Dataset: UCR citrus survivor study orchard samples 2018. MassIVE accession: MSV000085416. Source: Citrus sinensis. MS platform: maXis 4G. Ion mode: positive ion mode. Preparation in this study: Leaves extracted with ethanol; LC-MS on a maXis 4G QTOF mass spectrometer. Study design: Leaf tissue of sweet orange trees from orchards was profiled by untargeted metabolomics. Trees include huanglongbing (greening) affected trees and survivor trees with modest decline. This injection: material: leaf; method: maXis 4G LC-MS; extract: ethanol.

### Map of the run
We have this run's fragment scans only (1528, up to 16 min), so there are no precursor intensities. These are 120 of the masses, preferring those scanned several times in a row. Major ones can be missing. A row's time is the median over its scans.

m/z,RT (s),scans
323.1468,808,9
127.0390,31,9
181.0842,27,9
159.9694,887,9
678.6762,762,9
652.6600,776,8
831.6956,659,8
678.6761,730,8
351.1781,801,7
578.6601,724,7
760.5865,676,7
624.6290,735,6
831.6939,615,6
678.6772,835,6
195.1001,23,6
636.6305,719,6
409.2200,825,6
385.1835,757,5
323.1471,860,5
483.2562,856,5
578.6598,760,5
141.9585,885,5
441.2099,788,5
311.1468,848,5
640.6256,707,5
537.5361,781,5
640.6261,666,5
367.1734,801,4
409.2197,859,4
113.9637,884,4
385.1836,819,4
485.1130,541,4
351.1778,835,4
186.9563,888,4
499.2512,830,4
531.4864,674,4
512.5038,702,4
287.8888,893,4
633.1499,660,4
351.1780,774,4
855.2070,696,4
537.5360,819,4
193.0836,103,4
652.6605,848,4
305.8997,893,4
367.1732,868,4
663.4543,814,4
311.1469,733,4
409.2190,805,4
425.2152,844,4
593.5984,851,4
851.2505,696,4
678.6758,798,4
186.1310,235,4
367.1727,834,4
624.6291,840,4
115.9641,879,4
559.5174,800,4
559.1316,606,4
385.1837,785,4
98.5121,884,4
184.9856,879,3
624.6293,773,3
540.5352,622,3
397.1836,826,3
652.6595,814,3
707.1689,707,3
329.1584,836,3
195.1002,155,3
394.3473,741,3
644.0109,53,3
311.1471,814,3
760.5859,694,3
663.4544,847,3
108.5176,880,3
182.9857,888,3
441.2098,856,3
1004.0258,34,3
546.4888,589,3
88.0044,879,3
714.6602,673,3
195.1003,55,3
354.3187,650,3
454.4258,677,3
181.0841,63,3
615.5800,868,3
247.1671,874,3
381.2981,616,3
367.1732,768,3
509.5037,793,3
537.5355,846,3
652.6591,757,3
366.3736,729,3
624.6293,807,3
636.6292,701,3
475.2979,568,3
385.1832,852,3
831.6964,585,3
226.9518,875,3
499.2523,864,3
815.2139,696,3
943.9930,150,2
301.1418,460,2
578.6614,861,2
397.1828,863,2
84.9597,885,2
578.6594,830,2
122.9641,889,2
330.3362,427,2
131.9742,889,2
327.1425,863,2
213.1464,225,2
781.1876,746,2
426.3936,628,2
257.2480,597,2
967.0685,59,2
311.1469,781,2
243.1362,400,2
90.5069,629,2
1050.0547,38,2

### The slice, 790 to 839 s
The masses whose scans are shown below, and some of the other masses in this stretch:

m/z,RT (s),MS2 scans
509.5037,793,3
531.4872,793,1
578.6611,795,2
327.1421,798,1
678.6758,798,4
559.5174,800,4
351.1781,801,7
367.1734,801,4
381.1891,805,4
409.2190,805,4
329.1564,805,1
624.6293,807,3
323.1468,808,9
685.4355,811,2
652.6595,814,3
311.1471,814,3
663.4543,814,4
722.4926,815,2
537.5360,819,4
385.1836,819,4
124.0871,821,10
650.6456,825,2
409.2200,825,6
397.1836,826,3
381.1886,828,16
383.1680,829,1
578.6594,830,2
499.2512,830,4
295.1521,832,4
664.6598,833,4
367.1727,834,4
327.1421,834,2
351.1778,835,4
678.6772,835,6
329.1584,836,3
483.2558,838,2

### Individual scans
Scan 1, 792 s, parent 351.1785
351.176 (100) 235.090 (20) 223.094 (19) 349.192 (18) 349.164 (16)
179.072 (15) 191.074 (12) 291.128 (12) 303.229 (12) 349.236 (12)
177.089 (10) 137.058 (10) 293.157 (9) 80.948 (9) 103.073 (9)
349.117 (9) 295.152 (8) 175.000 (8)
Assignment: Ion formula probably C17H28NaO6+. This scan alone may not settle the call.

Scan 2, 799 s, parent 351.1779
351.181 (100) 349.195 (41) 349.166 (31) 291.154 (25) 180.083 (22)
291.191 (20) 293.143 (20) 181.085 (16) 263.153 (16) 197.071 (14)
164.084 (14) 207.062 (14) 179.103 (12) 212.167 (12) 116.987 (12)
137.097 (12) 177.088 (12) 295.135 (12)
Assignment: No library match. Formula: undetermined. Small ions: 137.097 C9H13O+.

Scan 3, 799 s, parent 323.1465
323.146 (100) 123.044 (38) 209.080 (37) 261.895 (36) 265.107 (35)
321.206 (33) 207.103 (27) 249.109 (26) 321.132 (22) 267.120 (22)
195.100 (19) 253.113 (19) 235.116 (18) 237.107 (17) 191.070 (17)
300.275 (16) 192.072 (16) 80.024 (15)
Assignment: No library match. Formula: undetermined. Small ions: 123.044 C7H7O2+, 80.024 C3H2N3+.

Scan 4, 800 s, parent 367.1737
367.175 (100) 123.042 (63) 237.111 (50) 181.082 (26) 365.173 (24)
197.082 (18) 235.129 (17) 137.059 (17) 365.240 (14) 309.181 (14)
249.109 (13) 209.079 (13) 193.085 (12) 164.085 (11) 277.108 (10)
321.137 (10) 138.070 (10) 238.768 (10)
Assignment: Ion formula probably C18H24N4NaO3+. (p = 0.57).
Possible structures for C18H24N4O3 [M+Na]+ (probability): O=[N+]([O-])C1=CC=C2C(=NC3(CCCCC3)N2O)C1=NC1CCCCC1 0.38 | none of these 0.62
Assigned peaks: 123.042 = C5H8NaO2+ | 137.059 = C8H9O2+ | 193.085 = C11H13O3+ | 197.082 = C11H9N4+ | 209.079 = C10H10N4Na+ | 237.111 = C12H14N4Na+ | 249.109 = C10H16N3NaO3+• | 309.181 = C17H24N3NaO+• | 367.175 = C18H24N4NaO3+ precursor

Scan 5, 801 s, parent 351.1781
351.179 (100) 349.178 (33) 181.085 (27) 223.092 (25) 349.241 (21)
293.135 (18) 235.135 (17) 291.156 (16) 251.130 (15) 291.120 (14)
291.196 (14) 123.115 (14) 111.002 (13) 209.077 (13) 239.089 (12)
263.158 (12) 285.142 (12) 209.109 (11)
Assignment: Ion formula probably C17H28NaO6+. This scan alone may not settle the call.

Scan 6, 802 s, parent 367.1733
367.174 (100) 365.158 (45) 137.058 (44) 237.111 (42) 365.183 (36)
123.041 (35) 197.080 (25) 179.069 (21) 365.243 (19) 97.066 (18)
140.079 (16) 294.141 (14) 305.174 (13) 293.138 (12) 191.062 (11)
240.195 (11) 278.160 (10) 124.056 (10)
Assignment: Ion formula probably C17H28NaO7+. The call may need more than this one scan.

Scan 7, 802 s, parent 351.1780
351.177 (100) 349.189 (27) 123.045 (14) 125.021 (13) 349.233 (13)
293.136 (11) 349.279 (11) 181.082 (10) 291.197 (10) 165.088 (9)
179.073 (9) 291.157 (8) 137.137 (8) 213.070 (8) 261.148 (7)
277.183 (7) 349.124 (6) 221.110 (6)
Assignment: Ion formula probably C17H28NaO6+.

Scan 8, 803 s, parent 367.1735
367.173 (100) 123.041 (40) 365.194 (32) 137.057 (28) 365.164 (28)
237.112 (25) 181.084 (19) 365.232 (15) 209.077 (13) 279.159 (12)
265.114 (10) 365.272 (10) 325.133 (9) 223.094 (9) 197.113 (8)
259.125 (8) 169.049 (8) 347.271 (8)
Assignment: Ion formula probably C17H28NaO7+. The call may need more than this one scan.

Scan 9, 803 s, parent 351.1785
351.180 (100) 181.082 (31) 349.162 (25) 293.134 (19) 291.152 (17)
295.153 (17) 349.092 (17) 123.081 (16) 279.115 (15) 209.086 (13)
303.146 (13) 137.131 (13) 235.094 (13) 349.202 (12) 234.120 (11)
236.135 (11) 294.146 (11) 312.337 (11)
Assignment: Ion formula probably C17H28NaO6+. This scan alone may not settle the call.

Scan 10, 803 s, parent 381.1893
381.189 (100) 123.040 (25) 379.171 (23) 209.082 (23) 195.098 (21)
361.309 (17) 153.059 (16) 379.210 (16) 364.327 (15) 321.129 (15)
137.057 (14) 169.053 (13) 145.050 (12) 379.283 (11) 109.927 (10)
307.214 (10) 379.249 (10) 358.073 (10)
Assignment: Ion formula probably C20H29O7+. This scan alone may not settle the call. Some main peaks are unassigned, so the spectrum may be mixed.

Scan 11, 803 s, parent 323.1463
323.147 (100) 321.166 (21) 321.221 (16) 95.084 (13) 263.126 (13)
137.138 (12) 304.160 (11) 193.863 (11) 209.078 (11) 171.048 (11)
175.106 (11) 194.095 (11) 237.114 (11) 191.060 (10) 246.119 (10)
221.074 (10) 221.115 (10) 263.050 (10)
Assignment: Ion formula probably C15H24NaO6+. The call may need more than this one scan.

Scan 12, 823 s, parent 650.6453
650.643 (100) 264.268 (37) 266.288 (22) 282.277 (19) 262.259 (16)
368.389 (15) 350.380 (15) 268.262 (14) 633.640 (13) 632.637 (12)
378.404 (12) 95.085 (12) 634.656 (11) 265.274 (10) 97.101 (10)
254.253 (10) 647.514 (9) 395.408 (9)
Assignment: [M+H]+ of Cer 18:1;O2/24:0, C42H83NO3 (rule-based lipid annotation).
Assigned peaks: 95.085 = C7H11+ | 97.101 = C7H13+ | 264.268 = C18H34N+ | 268.262 = C17H34NO+ | 368.389 = C24H50NO+ | 632.637 = C42H82NO2+ (H2O lost) | 650.643 = C42H84NO3+ precursor

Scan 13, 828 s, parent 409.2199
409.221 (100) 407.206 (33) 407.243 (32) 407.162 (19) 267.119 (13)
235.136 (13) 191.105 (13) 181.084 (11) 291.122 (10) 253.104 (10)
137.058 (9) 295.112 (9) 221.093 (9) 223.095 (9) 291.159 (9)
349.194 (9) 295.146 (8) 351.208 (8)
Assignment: Ion formula probably C20H34NaO7+.

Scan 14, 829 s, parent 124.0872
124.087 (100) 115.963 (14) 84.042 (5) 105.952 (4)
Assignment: Ion formula probably C6H10N3+. This scan alone may not settle the call.

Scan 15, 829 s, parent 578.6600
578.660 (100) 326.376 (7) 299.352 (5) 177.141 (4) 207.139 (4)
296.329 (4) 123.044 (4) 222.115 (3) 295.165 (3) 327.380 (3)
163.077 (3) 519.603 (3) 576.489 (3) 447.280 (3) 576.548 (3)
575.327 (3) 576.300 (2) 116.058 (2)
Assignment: Ion formula probably C40H84N+.

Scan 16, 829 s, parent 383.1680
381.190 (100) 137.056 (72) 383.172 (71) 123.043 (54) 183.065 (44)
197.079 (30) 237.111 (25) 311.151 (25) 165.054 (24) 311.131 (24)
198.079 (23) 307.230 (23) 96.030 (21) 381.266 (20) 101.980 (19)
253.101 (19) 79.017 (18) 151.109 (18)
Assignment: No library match. Formula: undetermined. Small ions: 79.017 C5H3O+.

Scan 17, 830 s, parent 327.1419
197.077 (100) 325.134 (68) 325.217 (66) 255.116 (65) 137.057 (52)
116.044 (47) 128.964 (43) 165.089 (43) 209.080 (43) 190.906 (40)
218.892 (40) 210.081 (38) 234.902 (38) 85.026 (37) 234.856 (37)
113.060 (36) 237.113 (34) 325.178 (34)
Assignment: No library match. Formula: undetermined. Mass differences fit C6H10O5 to 165.089. Small ions: 113.060 C6H9O2+.

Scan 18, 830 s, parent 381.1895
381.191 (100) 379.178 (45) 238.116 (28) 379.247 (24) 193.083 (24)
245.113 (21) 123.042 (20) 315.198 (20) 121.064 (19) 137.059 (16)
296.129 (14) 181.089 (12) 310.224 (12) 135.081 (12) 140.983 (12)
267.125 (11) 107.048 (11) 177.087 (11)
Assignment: Ion formula probably C20H29O7+. This scan alone may not settle the call.

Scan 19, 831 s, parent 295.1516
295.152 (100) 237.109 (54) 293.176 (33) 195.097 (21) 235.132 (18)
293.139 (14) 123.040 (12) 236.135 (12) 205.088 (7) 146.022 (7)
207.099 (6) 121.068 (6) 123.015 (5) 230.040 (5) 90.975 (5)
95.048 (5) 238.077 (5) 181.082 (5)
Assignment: Ion formula probably C14H24NaO5+.

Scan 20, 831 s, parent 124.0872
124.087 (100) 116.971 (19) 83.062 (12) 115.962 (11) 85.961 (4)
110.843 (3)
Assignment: Ion formula probably C6H10N3+. This scan alone may not settle the call.

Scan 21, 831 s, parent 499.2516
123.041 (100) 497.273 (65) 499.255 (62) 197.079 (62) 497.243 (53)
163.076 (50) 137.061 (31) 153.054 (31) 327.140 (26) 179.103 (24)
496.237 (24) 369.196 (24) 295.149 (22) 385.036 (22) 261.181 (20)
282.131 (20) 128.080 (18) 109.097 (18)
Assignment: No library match. Formula: undetermined.

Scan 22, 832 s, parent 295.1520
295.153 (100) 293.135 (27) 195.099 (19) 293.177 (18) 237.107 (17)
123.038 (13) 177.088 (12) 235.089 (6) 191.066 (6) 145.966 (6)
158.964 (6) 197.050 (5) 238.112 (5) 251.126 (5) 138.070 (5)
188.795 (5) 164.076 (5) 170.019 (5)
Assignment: Ion formula probably C14H24NaO5+.

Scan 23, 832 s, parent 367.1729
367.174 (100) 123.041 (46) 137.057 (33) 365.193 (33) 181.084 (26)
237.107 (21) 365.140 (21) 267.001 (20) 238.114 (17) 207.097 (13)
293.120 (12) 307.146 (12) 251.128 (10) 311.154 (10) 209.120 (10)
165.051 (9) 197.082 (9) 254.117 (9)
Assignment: Ion formula probably C19H27O7+. This scan alone may not settle the call. Some main peaks are unassigned, so the spectrum may be mixed.

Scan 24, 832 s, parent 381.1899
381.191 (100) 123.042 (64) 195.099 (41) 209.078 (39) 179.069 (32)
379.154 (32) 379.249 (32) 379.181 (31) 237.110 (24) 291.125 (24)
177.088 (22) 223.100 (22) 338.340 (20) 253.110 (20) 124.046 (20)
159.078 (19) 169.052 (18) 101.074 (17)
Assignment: Ion formula probably C20H29O7+. This scan alone may not settle the call. Some main peaks are unassigned, so the spectrum may be mixed.

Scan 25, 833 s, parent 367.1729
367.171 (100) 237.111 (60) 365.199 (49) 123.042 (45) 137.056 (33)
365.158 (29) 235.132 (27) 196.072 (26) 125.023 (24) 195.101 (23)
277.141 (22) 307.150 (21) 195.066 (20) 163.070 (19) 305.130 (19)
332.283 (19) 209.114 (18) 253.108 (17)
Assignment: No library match. Formula: undetermined. Mass differences fit C2H4O2 to 307.150, C5H8O4 to 235.132.

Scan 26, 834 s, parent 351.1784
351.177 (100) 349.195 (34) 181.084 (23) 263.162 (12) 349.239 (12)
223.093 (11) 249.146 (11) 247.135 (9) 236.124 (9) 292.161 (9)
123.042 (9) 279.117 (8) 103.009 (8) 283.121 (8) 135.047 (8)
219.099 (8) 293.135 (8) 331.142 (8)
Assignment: Ion formula probably C17H28NaO6+. The call may need more than this one scan.

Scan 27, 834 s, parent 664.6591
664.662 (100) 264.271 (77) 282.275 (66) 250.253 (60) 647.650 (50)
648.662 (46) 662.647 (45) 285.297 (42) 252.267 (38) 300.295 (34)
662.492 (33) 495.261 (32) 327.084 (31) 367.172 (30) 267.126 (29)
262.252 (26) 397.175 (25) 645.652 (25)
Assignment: Ion formula probably C43H86NO3+. Some main peaks are unassigned, so the spectrum may be mixed.

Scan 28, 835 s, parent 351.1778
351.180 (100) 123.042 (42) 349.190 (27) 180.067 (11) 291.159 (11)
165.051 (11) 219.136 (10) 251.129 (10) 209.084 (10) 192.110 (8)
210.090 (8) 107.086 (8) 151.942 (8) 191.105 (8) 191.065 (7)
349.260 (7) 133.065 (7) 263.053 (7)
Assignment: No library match. Formula: undetermined. Mass differences fit C5H8O4 to 219.136. Small ions: 107.086 C8H11+.

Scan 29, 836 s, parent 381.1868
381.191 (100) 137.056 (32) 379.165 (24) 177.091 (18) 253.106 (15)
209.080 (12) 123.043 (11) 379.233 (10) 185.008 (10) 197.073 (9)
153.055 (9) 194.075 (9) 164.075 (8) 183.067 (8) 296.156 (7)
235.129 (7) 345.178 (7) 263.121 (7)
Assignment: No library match. Formula: undetermined. Mass differences fit C6H10O4 to 235.129. Small ions: 153.055 C8H9O3+.

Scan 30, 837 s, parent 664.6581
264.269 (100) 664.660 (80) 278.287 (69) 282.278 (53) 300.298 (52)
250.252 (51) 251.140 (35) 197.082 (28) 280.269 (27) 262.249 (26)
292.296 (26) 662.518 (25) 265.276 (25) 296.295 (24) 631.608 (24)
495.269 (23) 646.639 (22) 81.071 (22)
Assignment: [M+H]+ of Cer 43:1;O2, C43H85NO3 (rule-based lipid annotation).
Assigned peaks: 81.071 = C6H9+ | 250.252 = C17H32N+ | 264.269 = C18H34N+ | 282.278 = C18H36NO+ | 296.295 = C19H38NO+ | 664.660 = C43H86NO3+ precursor

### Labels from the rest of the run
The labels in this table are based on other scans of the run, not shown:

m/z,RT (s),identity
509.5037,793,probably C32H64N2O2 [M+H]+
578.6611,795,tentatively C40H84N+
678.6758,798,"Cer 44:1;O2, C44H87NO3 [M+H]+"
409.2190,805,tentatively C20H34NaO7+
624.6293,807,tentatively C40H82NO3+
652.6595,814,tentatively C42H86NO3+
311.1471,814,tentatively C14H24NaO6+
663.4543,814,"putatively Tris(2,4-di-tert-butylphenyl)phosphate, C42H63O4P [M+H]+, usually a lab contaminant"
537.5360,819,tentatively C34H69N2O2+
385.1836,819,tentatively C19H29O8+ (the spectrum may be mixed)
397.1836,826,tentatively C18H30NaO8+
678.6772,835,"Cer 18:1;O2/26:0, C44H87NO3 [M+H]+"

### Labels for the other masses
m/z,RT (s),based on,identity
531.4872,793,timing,probably [M+Na]+ of the molecule that gives 509.5037 (C32H64N2O2)
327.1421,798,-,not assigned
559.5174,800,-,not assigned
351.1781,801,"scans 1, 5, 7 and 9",tentatively C17H28NaO6+
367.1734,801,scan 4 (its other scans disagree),tentatively C18H24N4NaO3+
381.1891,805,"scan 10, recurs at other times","tentatively C20H29O7+ (the spectrum may be mixed) (perhaps background, or a peak's tail)"
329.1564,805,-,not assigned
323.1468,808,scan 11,tentatively C15H24NaO6+
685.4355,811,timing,"probably [M+Na]+ of the molecule that gives 663.4543 (putatively Tris(2,4-di-tert-butylphenyl)phosphate), usually a lab contaminant"
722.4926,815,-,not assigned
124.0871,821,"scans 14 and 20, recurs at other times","tentatively C6H10N3+ (perhaps background, or a peak's tail)"
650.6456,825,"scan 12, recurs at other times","Cer 18:1;O2/24:0, C42H83NO3 [M+H]+ (perhaps background, or a peak's tail)"
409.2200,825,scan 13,tentatively C20H34NaO7+
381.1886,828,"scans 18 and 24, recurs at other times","tentatively C20H29O7+ (perhaps background, or a peak's tail)"
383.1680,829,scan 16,not assigned
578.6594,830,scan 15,tentatively C40H84N+
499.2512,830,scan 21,not assigned
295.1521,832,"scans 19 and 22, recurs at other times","tentatively C14H24NaO5+ (perhaps background, or a peak's tail)"
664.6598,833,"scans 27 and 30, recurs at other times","Cer 43:1;O2, C43H85NO3 [M+H]+ (perhaps background, or a peak's tail)"
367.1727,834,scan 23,tentatively C19H27O7+ (the spectrum may be mixed)
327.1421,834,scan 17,not assigned
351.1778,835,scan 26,tentatively C17H28NaO6+
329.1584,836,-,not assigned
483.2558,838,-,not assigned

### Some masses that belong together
- At 793 s, 2 masses probably come from one molecule, C32H64N2O2: 509.5037 [M+H]+ and 531.4872 [M+Na]+.
- At 814 s, 2 masses probably come from one molecule, putatively Tris(2,4-di-tert-butylphenyl)phosphate (C42H63O4P), usually a lab contaminant: 663.4543 [M+H]+ and 685.4355 [M+Na]+.